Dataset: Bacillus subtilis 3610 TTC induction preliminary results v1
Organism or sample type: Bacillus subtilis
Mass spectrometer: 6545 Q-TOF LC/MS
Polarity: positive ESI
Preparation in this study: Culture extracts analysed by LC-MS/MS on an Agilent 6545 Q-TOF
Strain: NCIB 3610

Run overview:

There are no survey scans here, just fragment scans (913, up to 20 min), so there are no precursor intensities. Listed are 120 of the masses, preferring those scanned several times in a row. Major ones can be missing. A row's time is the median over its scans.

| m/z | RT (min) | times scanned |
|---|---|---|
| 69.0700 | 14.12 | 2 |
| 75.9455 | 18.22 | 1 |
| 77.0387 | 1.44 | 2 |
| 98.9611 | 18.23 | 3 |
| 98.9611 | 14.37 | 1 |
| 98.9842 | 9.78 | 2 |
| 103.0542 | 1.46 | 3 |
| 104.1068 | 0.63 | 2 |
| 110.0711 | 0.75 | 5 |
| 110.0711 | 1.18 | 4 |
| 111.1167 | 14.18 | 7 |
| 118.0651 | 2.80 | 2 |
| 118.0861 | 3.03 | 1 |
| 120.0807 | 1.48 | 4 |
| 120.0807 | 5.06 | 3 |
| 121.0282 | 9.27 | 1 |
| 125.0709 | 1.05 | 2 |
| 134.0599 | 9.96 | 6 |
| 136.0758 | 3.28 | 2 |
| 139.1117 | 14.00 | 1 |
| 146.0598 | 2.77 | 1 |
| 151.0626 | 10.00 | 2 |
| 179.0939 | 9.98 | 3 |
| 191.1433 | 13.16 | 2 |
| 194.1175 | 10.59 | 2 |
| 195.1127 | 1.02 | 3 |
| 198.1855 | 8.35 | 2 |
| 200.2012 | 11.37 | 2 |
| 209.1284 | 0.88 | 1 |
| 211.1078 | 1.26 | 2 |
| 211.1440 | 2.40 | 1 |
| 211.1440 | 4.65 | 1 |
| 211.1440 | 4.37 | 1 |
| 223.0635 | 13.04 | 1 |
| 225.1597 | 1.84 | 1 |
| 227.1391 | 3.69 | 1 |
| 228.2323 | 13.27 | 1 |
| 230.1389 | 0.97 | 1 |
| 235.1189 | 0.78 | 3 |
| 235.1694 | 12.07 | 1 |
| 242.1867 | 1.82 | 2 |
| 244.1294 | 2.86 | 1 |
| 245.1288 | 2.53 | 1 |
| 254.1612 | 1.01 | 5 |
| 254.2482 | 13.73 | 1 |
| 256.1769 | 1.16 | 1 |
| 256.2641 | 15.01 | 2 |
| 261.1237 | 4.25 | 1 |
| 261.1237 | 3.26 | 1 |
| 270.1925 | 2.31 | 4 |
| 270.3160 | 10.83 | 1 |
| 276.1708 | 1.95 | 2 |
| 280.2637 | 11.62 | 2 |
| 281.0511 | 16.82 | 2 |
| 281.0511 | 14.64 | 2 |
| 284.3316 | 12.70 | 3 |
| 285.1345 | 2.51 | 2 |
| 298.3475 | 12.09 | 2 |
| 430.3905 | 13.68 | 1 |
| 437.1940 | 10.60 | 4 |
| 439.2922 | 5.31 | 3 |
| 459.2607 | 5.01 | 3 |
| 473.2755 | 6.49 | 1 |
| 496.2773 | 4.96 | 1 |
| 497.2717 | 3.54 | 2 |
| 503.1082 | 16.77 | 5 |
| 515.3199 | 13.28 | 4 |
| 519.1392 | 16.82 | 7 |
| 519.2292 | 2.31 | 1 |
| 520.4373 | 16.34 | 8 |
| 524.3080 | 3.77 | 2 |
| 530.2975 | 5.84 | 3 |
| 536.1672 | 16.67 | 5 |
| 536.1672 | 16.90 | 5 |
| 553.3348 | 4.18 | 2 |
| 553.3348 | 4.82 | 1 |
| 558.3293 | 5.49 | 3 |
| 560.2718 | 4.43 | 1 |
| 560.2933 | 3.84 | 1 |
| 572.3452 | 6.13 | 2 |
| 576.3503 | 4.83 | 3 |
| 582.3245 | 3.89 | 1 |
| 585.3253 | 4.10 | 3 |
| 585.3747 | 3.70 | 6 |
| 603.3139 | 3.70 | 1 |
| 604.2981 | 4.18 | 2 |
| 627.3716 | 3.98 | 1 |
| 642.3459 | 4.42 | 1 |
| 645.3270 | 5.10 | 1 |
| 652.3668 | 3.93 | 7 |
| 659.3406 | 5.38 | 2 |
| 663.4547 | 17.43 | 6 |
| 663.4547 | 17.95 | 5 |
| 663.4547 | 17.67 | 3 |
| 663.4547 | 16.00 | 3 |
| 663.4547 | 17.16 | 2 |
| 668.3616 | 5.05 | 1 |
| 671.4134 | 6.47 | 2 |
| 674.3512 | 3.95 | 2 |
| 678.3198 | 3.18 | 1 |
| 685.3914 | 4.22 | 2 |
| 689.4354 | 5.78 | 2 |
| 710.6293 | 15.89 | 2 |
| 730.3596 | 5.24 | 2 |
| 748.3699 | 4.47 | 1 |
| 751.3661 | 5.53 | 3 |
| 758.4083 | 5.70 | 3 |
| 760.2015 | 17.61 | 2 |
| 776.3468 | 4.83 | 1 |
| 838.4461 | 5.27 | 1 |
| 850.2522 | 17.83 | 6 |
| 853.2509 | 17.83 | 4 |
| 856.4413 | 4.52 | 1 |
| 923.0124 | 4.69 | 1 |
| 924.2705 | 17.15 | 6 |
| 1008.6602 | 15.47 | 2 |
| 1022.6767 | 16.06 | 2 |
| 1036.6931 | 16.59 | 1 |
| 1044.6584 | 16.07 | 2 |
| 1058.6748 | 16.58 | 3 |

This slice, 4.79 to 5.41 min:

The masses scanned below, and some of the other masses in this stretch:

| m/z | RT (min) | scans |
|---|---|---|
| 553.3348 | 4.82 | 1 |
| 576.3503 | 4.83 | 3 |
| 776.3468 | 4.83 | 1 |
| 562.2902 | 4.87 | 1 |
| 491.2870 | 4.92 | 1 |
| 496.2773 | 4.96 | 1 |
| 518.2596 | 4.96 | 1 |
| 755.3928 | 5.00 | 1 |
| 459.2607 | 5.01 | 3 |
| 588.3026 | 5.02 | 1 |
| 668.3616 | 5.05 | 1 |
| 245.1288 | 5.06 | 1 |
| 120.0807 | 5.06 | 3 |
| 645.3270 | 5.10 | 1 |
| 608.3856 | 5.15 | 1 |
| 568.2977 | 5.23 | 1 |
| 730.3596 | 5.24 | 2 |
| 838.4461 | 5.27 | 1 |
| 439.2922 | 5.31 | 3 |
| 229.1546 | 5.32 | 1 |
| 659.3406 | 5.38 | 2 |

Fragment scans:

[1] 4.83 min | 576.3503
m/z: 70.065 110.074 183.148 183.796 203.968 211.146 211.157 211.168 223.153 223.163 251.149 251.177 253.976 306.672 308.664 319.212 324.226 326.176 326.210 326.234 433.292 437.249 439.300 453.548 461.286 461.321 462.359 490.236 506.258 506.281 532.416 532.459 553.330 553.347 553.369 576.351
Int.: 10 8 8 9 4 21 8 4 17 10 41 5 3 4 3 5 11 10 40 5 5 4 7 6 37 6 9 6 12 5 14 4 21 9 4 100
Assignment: Best ion formula, uncertain: C28H46N7O6+.
Candidates for C28H45N7O6 [M+H]+, with the chance of each: CC(C)CC(NC(=O)C1CCCN1C(=O)C(CC(C)C)NC(=O)C(N)Cc1cnc[nH]1)C(=O)N1CCCC1C(=O)O (17%); CC(C)CC(N)C(=O)NC(Cc1cnc[nH]1)C(=O)N1CCCC1C(=O)NC(CC(C)C)C(=O)N1CCCC1C(=O)O (in silico) (8%); CCC(C)C(NC(=O)C1CCCN1C(=O)C(NC(=O)C(N)Cc1cnc[nH]1)C(C)CC)C(=O)N1CCCC1C(=O)O (in silico) (6%); other (69%)
Peak formulas, by exact mass: m/z 576.351 C28H46N7O6+ precursor; m/z 462.359 C26H46N4O3+•; m/z 461.286 C23H37N6O4+; m/z 439.300 C21H39N6O4+; m/z 437.249 C20H33N6O5+; m/z 223.153 C10H23O5+; m/z 70.065 C4H8N+

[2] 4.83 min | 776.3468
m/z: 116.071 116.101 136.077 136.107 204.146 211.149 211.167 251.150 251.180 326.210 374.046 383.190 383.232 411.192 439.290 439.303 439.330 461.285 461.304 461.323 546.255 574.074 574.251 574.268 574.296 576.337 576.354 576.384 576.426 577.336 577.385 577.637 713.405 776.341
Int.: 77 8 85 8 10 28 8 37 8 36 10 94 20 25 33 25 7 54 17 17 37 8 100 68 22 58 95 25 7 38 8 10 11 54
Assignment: No confident formula. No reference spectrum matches.

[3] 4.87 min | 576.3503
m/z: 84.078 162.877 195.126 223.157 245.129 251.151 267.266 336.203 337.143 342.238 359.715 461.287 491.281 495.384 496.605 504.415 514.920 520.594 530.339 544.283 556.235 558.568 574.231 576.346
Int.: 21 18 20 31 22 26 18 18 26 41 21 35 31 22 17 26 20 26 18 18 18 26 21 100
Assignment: Best ion formula, uncertain: C28H46N7O6+. This scan alone may not settle the call.

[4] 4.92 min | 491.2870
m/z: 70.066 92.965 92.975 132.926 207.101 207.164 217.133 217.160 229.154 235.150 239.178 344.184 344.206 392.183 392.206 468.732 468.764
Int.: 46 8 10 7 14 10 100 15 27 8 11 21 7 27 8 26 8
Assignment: Best ion formula, uncertain: C25H39N4O6+. This spectrum alone may not be enough to confirm it.
Candidates for C25H38N4O6 [M+H]+, with the chance of each: tyrosyl-l-valyl-l-prolyl-l-leucine, CC(C)CC(NC(=O)C1CCCN1C(=O)C(NC(=O)C(N)Cc1ccc(O)cc1)C(C)C)C(=O)O (24%); CCC(C)C(NC(=O)C1CCCN1C(=O)C(NC(=O)C(N)Cc1ccc(O)cc1)C(C)C)C(=O)O (in silico) (3%); other (73%)
Peak formulas, by exact mass: m/z 392.206 C21H30NO6+; m/z 392.183 C19H26N3O6+; m/z 344.206 C17H30NO6+; m/z 344.184 C20H26NO4+; m/z 239.178 C18H23+; m/z 229.154 C11H21N2O3+; m/z 217.133 C13H17N2O+; m/z 207.101 C12H15O3+

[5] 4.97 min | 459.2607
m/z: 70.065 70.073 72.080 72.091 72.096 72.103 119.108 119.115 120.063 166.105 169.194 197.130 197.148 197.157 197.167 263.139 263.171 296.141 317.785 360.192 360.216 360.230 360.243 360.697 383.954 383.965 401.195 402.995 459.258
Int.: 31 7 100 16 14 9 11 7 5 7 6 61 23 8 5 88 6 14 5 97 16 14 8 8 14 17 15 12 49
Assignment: C24H35N4O5+; most likely C24H34N4O5 as [M+H]+. No structure assigned.
Candidates for C24H34N4O5 [M+H]+, with the chance of each: CC(C)C(N)C(=O)N1CCCC1C(=O)N1CCCC1C(=O)NC(Cc1ccccc1)C(=O)O (in silico) (10%); CC(C)C(N)C(=O)N1CCCC1C(=O)NC(Cc1ccccc1)C(=O)N1CCCC1C(=O)O (in silico) (4%); other (86%)
Peak formulas, by exact mass: m/z 459.258 C24H35N4O5+ precursor; m/z 401.195 C21H27N3O5+•; m/z 360.216 C21H30NO4+; m/z 360.192 C19H26N3O4+; m/z 263.171 C10H23N4O4+; m/z 263.139 C14H19N2O3+; m/z 72.080 C4H10N+; m/z 70.065 C4H8N+

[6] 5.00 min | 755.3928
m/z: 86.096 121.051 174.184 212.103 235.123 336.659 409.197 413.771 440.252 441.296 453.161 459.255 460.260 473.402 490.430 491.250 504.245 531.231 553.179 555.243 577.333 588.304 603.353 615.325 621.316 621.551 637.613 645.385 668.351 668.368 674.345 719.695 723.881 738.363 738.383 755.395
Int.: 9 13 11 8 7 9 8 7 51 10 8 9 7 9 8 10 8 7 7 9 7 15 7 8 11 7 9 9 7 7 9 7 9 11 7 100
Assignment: Mass differences fit NH3 to 738.363. No confident formula. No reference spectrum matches.

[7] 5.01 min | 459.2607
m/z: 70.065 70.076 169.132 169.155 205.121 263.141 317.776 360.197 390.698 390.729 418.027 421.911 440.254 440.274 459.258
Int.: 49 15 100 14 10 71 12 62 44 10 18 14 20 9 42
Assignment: Best ion formula, uncertain: C24H35N4O5+.

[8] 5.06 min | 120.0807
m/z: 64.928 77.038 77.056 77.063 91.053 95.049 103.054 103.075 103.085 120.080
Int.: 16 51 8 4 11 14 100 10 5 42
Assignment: The ion is C8H10N+. This scan alone may not settle the call.
Peak formulas, by exact mass: m/z 120.080 C8H10N+ precursor; m/z 103.054 C8H7+; m/z 91.053 C7H7+; m/z 77.038 C6H5+

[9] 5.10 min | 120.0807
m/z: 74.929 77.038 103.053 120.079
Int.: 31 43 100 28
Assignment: The ion is C8H10N+.
Peak formulas, by exact mass: m/z 103.053 C8H7+; m/z 77.038 C6H5+

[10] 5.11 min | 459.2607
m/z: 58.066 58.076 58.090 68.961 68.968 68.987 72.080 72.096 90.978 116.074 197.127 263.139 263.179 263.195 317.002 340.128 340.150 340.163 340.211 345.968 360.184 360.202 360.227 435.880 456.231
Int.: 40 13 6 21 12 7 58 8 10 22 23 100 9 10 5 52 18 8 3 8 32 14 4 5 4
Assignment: C24H35N4O5+; most likely C24H34N4O5 as [M+H]+. No structure assigned. This scan alone may not settle the call.
Candidates for C24H34N4O5 [M+H]+, with the chance of each: CC(C)C(N)C(=O)N1CCCC1C(=O)N1CCCC1C(=O)NC(Cc1ccccc1)C(=O)O (in silico) (15%); other (85%)
Peak formulas, by exact mass: m/z 360.227 C20H30N3O3+; m/z 360.184 C23H24N2O2+•; m/z 340.163 C19H22N3O3+; m/z 263.195 C12H27N2O4+; m/z 263.179 C20H23+; m/z 263.139 C14H19N2O3+; m/z 197.127 C10H17N2O2+; m/z 72.080 C4H10N+

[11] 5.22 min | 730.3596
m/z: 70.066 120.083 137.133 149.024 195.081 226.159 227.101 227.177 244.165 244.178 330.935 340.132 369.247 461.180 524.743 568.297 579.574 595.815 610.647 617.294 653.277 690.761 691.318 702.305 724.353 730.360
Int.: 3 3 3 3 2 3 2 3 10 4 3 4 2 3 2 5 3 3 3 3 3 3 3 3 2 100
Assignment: No confident formula. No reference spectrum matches.

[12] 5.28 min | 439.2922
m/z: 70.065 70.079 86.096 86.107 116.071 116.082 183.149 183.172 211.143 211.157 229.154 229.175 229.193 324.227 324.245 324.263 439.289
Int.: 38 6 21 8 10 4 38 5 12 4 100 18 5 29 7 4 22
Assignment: No confident formula. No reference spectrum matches.

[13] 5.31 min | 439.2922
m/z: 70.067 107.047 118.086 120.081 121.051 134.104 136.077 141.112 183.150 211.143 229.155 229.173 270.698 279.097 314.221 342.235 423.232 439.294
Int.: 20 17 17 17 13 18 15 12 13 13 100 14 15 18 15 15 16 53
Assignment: C22H39N4O5+; most likely C22H38N4O5 as [M+H]+. No structure assigned. Likely class: Polypeptides. This scan alone may not settle the call.
Candidates for C22H38N4O5 [M+H]+, with the chance of each: CC(C)CC(N)C(=O)N1CCCC1C(=O)N1CCCC1C(=O)NC(CC(C)C)C(=O)O (4%); CCC(C)C(NC(=O)C1CCCN1C(=O)C1CCCN1C(=O)C(N)CC(C)C)C(=O)O (in silico) (4%); CCC(C)C(N)C(=O)N1CCCC1C(=O)N1CCCC1C(=O)NC(C(=O)O)C(C)CC (in silico) (3%); other (89%)
Peak formulas, by exact mass: m/z 439.294 C22H39N4O5+ precursor; m/z 314.221 C19H28N3O+; m/z 229.155 C11H21N2O3+; m/z 211.143 C11H19N2O2+; m/z 121.051 C5H5N4+; m/z 120.081 C8H10N+; m/z 118.086 C5H12NO2+; m/z 107.047 C5H5N3+•

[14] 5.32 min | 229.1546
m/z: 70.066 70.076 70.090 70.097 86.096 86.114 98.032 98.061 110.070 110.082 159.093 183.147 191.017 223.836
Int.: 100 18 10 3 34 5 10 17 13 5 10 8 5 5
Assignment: C11H21N2O3+; most likely C11H20N2O3 as [M+H]+. No structure assigned. Likely class: Carboxylic acids and derivatives.
Candidates for C11H20N2O3 [M+H]+, with the chance of each: Pro-ile, CCC(C)C(NC(=O)C1CCCN1)C(=O)O (31%); other (69%)
Peak formulas, by exact mass: m/z 98.061 C5H8NO+; m/z 86.096 C5H12N+; m/z 70.066 C4H8N+

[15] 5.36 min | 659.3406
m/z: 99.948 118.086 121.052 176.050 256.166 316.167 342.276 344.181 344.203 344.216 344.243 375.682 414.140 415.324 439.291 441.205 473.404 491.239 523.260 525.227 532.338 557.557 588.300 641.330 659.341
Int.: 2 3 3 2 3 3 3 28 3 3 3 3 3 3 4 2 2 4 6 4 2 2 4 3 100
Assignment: Mass differences fit H2O to 641.330. Ranked ion formulas (unconfirmed): C31H51N2O13+ 0.08. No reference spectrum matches.

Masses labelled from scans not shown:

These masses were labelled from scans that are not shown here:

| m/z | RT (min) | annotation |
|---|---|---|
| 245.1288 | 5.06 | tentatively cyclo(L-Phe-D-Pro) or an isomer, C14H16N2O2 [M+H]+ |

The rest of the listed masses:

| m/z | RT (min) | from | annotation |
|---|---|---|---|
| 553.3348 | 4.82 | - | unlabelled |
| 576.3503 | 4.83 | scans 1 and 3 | tentatively C28H46N7O6+ |
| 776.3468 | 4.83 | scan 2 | unlabelled |
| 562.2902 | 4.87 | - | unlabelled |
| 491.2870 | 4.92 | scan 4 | tentatively C25H39N4O6+ |
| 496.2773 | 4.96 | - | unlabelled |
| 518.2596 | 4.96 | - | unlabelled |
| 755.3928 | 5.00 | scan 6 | unlabelled |
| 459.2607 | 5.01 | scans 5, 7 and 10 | probably C24H34N4O5 [M+H]+ |
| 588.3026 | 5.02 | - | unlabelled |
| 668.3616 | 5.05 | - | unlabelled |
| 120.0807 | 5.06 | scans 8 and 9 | probably C8H10N+ |
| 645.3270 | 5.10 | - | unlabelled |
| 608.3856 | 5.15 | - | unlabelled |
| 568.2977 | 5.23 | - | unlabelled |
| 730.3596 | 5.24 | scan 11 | unlabelled |
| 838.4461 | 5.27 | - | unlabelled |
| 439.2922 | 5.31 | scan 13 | probably C22H38N4O5 [M+H]+ |
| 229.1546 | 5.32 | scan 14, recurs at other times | probably C11H20N2O3 [M+H]+ (perhaps background, or a peak's tail) |
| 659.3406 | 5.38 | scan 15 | unlabelled |